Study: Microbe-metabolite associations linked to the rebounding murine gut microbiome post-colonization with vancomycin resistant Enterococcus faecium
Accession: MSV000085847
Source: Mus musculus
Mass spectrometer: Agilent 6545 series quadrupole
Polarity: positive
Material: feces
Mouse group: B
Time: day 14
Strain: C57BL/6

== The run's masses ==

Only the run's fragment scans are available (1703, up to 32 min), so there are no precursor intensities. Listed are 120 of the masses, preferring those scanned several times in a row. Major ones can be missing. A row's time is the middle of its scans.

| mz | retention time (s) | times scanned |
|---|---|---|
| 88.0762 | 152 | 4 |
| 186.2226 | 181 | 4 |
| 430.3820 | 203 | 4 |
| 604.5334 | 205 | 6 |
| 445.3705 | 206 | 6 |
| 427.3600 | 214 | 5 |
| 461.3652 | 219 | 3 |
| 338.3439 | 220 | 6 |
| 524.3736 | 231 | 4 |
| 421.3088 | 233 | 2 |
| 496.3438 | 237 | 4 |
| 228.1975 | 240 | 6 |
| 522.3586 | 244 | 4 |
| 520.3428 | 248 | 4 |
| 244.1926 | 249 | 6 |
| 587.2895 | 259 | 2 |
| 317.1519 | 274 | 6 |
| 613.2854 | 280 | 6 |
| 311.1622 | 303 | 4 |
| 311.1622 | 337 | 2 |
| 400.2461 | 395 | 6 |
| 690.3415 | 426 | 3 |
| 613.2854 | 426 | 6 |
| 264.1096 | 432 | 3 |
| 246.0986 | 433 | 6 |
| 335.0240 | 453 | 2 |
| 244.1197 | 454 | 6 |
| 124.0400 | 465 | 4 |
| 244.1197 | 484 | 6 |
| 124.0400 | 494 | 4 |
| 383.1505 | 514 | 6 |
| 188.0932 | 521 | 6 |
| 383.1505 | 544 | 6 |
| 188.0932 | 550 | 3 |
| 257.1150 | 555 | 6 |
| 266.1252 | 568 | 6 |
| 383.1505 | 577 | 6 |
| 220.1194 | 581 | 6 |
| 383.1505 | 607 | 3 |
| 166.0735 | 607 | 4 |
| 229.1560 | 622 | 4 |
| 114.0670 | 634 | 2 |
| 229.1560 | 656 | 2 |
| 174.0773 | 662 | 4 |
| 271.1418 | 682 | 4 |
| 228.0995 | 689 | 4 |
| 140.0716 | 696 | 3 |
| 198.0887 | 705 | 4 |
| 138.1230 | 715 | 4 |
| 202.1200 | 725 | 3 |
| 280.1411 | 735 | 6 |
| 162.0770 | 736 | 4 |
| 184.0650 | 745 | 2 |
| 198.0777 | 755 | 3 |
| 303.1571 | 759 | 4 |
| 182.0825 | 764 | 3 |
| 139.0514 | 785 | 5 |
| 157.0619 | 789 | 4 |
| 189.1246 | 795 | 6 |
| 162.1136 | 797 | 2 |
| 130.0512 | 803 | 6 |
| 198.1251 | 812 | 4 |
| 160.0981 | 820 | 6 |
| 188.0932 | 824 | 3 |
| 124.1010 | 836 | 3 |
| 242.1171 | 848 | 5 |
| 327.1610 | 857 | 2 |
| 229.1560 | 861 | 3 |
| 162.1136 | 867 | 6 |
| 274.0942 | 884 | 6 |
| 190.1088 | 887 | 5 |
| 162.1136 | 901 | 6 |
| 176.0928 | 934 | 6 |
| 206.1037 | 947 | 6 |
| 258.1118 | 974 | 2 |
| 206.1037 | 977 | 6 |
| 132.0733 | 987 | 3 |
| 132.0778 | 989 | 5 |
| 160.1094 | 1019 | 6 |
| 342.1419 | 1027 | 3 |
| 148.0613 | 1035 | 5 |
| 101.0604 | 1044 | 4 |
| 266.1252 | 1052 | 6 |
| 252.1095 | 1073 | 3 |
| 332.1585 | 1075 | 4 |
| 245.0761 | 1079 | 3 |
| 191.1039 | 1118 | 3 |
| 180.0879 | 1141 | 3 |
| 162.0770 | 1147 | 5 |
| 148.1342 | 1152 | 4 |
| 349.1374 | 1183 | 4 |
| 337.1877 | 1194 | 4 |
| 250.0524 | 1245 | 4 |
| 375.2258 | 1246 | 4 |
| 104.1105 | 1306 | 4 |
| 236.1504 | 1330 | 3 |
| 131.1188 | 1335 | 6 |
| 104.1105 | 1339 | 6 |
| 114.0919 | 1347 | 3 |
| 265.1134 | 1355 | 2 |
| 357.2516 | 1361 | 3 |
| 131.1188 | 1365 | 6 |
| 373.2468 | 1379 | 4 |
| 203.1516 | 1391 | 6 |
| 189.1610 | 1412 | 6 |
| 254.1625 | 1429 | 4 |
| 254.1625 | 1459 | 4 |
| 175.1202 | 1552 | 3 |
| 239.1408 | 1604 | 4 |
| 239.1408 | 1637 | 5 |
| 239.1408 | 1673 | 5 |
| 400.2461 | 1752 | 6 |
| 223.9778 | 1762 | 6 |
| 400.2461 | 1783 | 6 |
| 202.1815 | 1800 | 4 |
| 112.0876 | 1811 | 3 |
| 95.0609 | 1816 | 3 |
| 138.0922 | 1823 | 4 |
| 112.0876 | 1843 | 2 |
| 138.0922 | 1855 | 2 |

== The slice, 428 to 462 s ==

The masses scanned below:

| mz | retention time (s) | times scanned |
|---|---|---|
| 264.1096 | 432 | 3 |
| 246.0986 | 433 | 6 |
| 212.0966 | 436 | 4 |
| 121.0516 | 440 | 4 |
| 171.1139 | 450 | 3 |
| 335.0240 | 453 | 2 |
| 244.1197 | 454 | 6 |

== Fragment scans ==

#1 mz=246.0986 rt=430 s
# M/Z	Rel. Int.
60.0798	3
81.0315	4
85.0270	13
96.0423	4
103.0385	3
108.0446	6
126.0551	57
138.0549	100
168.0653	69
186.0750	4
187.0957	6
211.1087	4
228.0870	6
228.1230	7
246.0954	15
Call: Assigned ions: 168.0653 C8H10NO3+, 138.0549 C7H8NO2+. Ion formula C10H16NO6+; adduct and structure open. Estimated probability 1.00. Class: Organooxygen compounds.

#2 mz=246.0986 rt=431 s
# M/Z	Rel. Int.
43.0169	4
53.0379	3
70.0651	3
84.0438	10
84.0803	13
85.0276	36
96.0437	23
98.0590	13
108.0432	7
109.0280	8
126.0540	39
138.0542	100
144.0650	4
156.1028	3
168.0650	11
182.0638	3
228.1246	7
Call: Fragments: 138.0542 C7H8NO2+, 126.0540 C6H8NO2+, 98.0590 C5H8NO+, 96.0437 C5H6NO+, 85.0276 C4H5O2+, 84.0803 C5H10N+. Ion formula C10H16NO6+; adduct and structure open. Estimated probability 1.00.
Ranked candidates for C10H17NO7 [M+H-H2O]+:
  CC(=O)NC1C(O)OC(COC(C)=O)C(O)C1O 10%
  CC(=O)N(C(C)=O)C1C(O)OC(CO)C(O)C1O 9%
  CC(=O)NC1C(O)OC(CO)C(OC(C)=O)C1O 4%
  none of these 77%

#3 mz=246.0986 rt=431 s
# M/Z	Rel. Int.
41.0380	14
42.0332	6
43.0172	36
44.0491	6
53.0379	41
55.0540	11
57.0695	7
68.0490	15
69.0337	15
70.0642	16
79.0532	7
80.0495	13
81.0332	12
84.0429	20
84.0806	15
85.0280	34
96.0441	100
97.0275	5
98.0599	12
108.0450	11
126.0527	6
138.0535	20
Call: Fragments: 96.0441 C5H6NO+, 53.0379 C4H5+, 43.0172 C2H3O+. Ion formula C10H16NO6+; adduct and structure open. Estimated probability 1.00.
Ranked candidates for C10H17NO7 [M+H-H2O]+:
  CC(=O)NC1C(O)OC(COC(C)=O)C(O)C1O 4%
  CC(=O)NC1C(O)OC(CO)C(OC(C)=O)C1O 4%
  CC(=O)N(C(C)=O)C1C(O)OC(CO)C(O)C1O 4%
  none of these 88%

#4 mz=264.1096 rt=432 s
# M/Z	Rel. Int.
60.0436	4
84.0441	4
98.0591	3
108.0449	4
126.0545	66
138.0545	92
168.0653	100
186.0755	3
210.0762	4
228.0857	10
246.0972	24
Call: Fragments: 246.0972 C10H16NO6+, 228.0857 C10H14NO5+, 168.0653 C8H10NO3+, 138.0545 C7H8NO2+, 126.0545 C6H8NO2+, 84.0441 C4H6NO+. Likely formula C10H17NO7 ([M+H]+, ion C10H18NO7+). Estimated probability 0.99. Class: Organooxygen compounds.
Ranked candidates for C10H17NO7 [M+H]+:
  CC(=O)NC1C(O)OC(COC(C)=O)C(O)C1O 28%
  CC(=O)N(C(C)=O)C1C(O)OC(CO)C(O)C1O 9%
  none of these 63%

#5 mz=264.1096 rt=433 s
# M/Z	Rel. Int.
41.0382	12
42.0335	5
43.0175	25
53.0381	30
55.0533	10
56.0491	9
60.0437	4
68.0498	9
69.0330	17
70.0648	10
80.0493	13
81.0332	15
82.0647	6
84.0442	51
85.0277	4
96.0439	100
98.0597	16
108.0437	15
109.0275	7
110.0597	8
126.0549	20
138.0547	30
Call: Fragments: 138.0547 C7H8NO2+, 126.0549 C6H8NO2+, 96.0439 C5H6NO+, 84.0442 C4H6NO+, 53.0381 C4H5+, 43.0175 C2H3O+. Likely formula C10H17NO7 ([M+H]+, ion C10H18NO7+). Estimated probability 0.94.
Ranked candidates for C10H17NO7 [M+H]+:
  CC(=O)NC1C(O)OC(COC(C)=O)C(O)C1O 11%
  CC(=O)NC1C(O)OC(CO)C(OC(C)=O)C1O 6%
  none of these 83%

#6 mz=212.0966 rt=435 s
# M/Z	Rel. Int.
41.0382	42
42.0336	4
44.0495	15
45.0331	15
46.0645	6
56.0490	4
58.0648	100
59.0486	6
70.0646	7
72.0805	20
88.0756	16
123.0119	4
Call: Fragments: 72.0805 C4H10N+, 58.0648 C3H8N+, 41.0382 C3H5+. Likely C[N+](C)(CCO)CCCS(=O)(=O)[O-] (C7H18NO4S, [M]+). Estimated probability 0.81.
Ranked candidates for C7H17NO4S [M]+:
  C[N+](C)(CCO)CCCS(=O)(=O)[O-] 81%
  none of these 19%

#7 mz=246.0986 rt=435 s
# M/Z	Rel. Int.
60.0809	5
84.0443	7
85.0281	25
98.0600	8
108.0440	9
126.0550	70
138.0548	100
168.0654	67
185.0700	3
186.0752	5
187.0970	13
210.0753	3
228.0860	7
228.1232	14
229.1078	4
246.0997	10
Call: Fragment formulas: 168.0654 C8H10NO3+, 138.0548 C7H8NO2+, 126.0550 C6H8NO2+. Ion formula C10H16NO6+; adduct and structure open. Estimated probability 1.00. Class: Organooxygen compounds.

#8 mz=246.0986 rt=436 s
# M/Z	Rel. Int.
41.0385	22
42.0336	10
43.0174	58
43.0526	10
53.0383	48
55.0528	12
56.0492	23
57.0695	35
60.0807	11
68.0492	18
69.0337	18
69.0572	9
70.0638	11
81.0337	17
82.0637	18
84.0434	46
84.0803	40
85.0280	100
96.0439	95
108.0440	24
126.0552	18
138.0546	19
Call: Fragments: 96.0439 C5H6NO+, 85.0280 C4H5O2+. Ion formula C10H16NO6+; adduct and structure open. Estimated probability 1.00.
Ranked candidates for C10H17NO7 [M+H-H2O]+:
  CC(=O)NC1C(O)OC(COC(C)=O)C(O)C1O 4%
  CC(=O)NC1C(O)OC(CO)C(OC(C)=O)C1O 4%
  CC(=O)N(C(C)=O)C1C(O)OC(CO)C(O)C1O 4%
  none of these 88%

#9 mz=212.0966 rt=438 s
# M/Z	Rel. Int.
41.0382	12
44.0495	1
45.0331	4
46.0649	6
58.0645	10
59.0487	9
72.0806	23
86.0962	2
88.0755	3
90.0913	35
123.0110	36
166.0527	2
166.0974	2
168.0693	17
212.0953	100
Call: Assigned ions: 123.0110 C3H7O3S+, 90.0913 C4H12NO+. Ion formula C7H18NO4S+; adduct and structure open. Estimated probability 1.00. Class: Organic sulfonic acids and derivatives.

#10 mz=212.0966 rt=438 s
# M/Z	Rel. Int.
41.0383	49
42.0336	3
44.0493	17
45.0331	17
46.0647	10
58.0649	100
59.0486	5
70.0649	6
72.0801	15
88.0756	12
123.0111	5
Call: Assigned ions: 88.0756 C4H10NO+, 72.0801 C4H10N+, 58.0649 C3H8N+, 45.0331 C2H5O+, 44.0493 C2H6N+, 41.0383 C3H5+. Likely C[N+](C)(CCO)CCCS(=O)(=O)[O-] (C7H18NO4S, [M]+). Estimated probability 0.81. Class: Organic sulfonic acids and derivatives.
Ranked candidates for C7H17NO4S [M]+:
  C[N+](C)(CCO)CCCS(=O)(=O)[O-] 81%
  none of these 19%

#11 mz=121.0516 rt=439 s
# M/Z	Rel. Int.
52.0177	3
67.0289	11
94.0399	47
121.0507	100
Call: Mass differences fit HCN to 94.0399. Fragments: 94.0399 C4H4N3+, 67.0289 C3H3N2+, 52.0177 C3H2N+. Likely Purine, c1ncc2nc[nH]c2n1 (C5H4N4, [M+H]+). Estimated probability 0.86.
Ranked candidates for C5H4N4 [M+H]+:
  Purine, c1ncc2nc[nH]c2n1 86%
  none of these 14%

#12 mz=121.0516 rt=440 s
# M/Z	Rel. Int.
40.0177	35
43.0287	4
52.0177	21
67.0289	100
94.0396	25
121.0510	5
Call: Assigned product ions: 94.0396 C4H4N3+, 67.0289 C3H3N2+, 52.0177 C3H2N+, 40.0177 C2H2N+. Level 2: Purine | C5H4N4 | [M+H]+ | c1ncc2nc[nH]c2n1

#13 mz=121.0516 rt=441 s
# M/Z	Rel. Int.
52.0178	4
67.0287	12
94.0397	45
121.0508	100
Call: Mass differences fit HCN to 94.0397. Fragment formulas: 94.0397 C4H4N3+, 67.0287 C3H3N2+, 52.0178 C3H2N+. Likely Purine, c1ncc2nc[nH]c2n1 (C5H4N4, [M+H]+). Estimated probability 0.86.
Ranked candidates for C5H4N4 [M+H]+:
  Purine, c1ncc2nc[nH]c2n1 86%
  none of these 14%

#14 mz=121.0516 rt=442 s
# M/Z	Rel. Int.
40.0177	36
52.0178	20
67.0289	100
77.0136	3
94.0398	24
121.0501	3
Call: The precursor loses CHN (hydrogen cyanide) to 94.0398. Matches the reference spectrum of Purine. Formula C5H4N4, ion [M+H]+, structure c1ncc2nc[nH]c2n1. Class: Organoheterocyclic compounds / Imidazopyrimidines.

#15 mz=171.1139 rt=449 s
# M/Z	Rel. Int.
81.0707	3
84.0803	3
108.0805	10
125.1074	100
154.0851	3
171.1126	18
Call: Peaks explained: 125.1074 C7H13N2+, 108.0805 C7H10N+. Likely formula C8H14N2O2 ([M+H]+, ion C8H15N2O2+). Estimated probability 0.89.

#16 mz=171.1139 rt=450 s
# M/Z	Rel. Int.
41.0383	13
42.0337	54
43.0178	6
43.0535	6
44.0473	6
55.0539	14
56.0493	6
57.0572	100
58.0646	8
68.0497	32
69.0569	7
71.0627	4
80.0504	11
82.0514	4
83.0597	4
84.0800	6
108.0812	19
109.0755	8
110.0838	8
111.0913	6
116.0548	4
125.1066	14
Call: Fragments: 108.0812 C7H10N+, 68.0497 C4H6N+, 55.0539 C4H7+, 42.0337 C2H4N+. Ion formula C8H15N2O2+; adduct and structure open. Estimated probability 0.99.

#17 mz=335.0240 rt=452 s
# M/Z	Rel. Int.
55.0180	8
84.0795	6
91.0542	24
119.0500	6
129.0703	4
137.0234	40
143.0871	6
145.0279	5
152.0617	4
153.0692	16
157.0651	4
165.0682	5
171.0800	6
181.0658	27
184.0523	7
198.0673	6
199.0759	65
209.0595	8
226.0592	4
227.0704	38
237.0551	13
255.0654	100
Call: Mass differences fit SO3 to 255.0654. Fragments: 255.0654 C15H11O4+, 199.0759 C13H11O2+. Tentatively [3-(4-hydroxyphenyl)-4-oxochromen-7-yl] hydrogen sulfate, O=c1c(-c2ccc(O)cc2)coc2cc(OS(=O)(=O)O)ccc12 or a related isomer (C15H10O7S, [M+H]+). Estimated probability 0.50. Class: Isoflavonoids.
Ranked candidates for C15H10O7S [M+H]+:
  [3-(4-hydroxyphenyl)-4-oxochromen-7-yl] hydrogen sulfate, O=c1c(-c2ccc(O)cc2)coc2cc(OS(=O)(=O)O)ccc12 15%
  none of these 85%

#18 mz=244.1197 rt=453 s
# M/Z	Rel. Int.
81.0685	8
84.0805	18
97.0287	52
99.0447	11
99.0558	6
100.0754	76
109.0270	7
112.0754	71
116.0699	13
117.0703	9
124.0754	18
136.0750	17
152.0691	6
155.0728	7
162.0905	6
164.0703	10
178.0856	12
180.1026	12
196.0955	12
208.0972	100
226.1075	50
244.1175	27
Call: Peaks explained: 208.0972 C11H14NO3+, 112.0754 C6H10NO+, 100.0754 C5H10NO+. Ion formula C11H18NO5+; adduct and structure open. Estimated probability 0.99.
Ranked candidates for C11H19NO6 [M+H-H2O]+:
  O=C1CCCCN1CC1(O)OC(CO)C(O)C1O (in silico) 9%
  O=C1CCCCN1CC1(O)OCC(O)C(O)C1O (in silico) 4%
  none of these 87%

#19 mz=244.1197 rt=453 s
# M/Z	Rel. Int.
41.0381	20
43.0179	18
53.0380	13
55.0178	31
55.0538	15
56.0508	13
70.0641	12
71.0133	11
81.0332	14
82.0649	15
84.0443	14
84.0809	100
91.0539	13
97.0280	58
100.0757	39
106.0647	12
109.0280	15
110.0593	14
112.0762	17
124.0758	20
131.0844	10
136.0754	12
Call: Mass differences fit C5H8O4 to 112.0762, C6H10O5 to 82.0649, C8H13NO5 to 41.0381. Ion formula C11H18NO5+; adduct and structure open. A better scan would help confirm this. Estimated probability 0.97.
Ranked candidates for C11H19NO6 [M+H-H2O]+:
  O=C1CCCCN1CC1(O)OC(CO)C(O)C1O (in silico) 8%
  O=C1CCCCN1CC1(O)OCC(O)C(O)C1O (in silico) 3%
  none of these 89%

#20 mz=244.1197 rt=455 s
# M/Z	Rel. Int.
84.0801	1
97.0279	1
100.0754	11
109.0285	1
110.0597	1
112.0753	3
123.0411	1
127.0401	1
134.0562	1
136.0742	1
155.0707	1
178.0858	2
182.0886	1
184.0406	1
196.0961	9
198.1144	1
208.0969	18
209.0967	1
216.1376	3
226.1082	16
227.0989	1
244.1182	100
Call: Fragments: 226.1082 C11H16NO4+, 208.0969 C11H14NO3+, 196.0961 C10H14NO3+, 100.0754 C5H10NO+. Ion formula C11H18NO5+; adduct and structure open. Estimated probability 0.99.
Ranked candidates for C11H19NO6 [M+H-H2O]+:
  O=C1CCCCN1CC1(O)OC(CO)C(O)C1O (in silico) 9%
  O=C1CCCCN1CC1(O)OCC(O)C(O)C1O (in silico) 4%
  none of these 87%

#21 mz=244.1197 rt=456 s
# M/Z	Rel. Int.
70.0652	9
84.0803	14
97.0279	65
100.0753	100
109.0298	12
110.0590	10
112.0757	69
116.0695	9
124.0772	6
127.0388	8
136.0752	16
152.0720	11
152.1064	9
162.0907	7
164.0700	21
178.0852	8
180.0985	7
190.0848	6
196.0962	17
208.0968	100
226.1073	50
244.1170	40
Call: Assigned ions: 208.0968 C11H14NO3+, 100.0753 C5H10NO+. Ion formula C11H18NO5+; adduct and structure open. Estimated probability 0.99. Class: Organooxygen compounds.
Ranked candidates for C11H19NO6 [M+H-H2O]+:
  O=C1CCCCN1CC1(O)OC(CO)C(O)C1O (in silico) 9%
  O=C1CCCCN1CC1(O)OCC(O)C(O)C1O (in silico) 4%
  none of these 87%

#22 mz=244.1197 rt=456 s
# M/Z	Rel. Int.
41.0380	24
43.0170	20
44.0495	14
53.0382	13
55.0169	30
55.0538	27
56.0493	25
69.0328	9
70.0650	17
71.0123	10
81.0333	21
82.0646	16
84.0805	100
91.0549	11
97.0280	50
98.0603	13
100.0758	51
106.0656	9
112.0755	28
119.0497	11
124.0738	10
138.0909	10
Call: Mass differences fit C5H8O4 to 112.0755, C6H10O4 to 98.0603, C6H10O5 to 82.0646, C8H13NO5 to 41.0380. Ion formula C11H18NO5+; adduct and structure open. A better scan would help confirm this. Estimated probability 0.97.
Ranked candidates for C11H19NO6 [M+H-H2O]+:
  O=C1CCCCN1CC1(O)OC(CO)C(O)C1O (in silico) 8%
  O=C1CCCCN1CC1(O)OCC(O)C(O)C1O (in silico) 3%
  none of these 89%

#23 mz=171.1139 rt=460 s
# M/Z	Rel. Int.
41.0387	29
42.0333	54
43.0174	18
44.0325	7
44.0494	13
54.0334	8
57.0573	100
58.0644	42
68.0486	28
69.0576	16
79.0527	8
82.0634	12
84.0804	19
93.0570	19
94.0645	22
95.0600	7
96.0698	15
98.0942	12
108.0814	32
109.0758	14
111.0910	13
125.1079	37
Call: Fragment formulas: 58.0644 C3H8N+, 42.0333 C2H4N+. Likely formula C8H14N2O2 ([M+H]+, ion C8H15N2O2+). Estimated probability 0.95.

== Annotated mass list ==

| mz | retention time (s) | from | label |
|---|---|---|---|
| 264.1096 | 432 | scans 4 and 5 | probably C10H17NO7 [M+H]+ |
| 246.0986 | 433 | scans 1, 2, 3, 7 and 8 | C10H16NO6+ |
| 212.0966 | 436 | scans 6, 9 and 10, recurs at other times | likely C[N+](C)(CCO)CCCS(=O)(=O)[O-], C7H18NO4S [M]+, usually a lab contaminant (perhaps background, or a peak's tail) |
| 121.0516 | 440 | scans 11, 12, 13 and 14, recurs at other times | likely Purine, C5H4N4 [M+H]+ (perhaps background, or a peak's tail) |
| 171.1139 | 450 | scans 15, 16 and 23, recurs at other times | probably C8H14N2O2 [M+H]+ (perhaps background, or a peak's tail) |
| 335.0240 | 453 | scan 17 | tentatively [3-(4-hydroxyphenyl)-4-oxochromen-7-yl] hydrogen sulfate or an isomer, C15H10O7S [M+H]+ |
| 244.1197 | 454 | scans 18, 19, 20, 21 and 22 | C11H18NO5+ |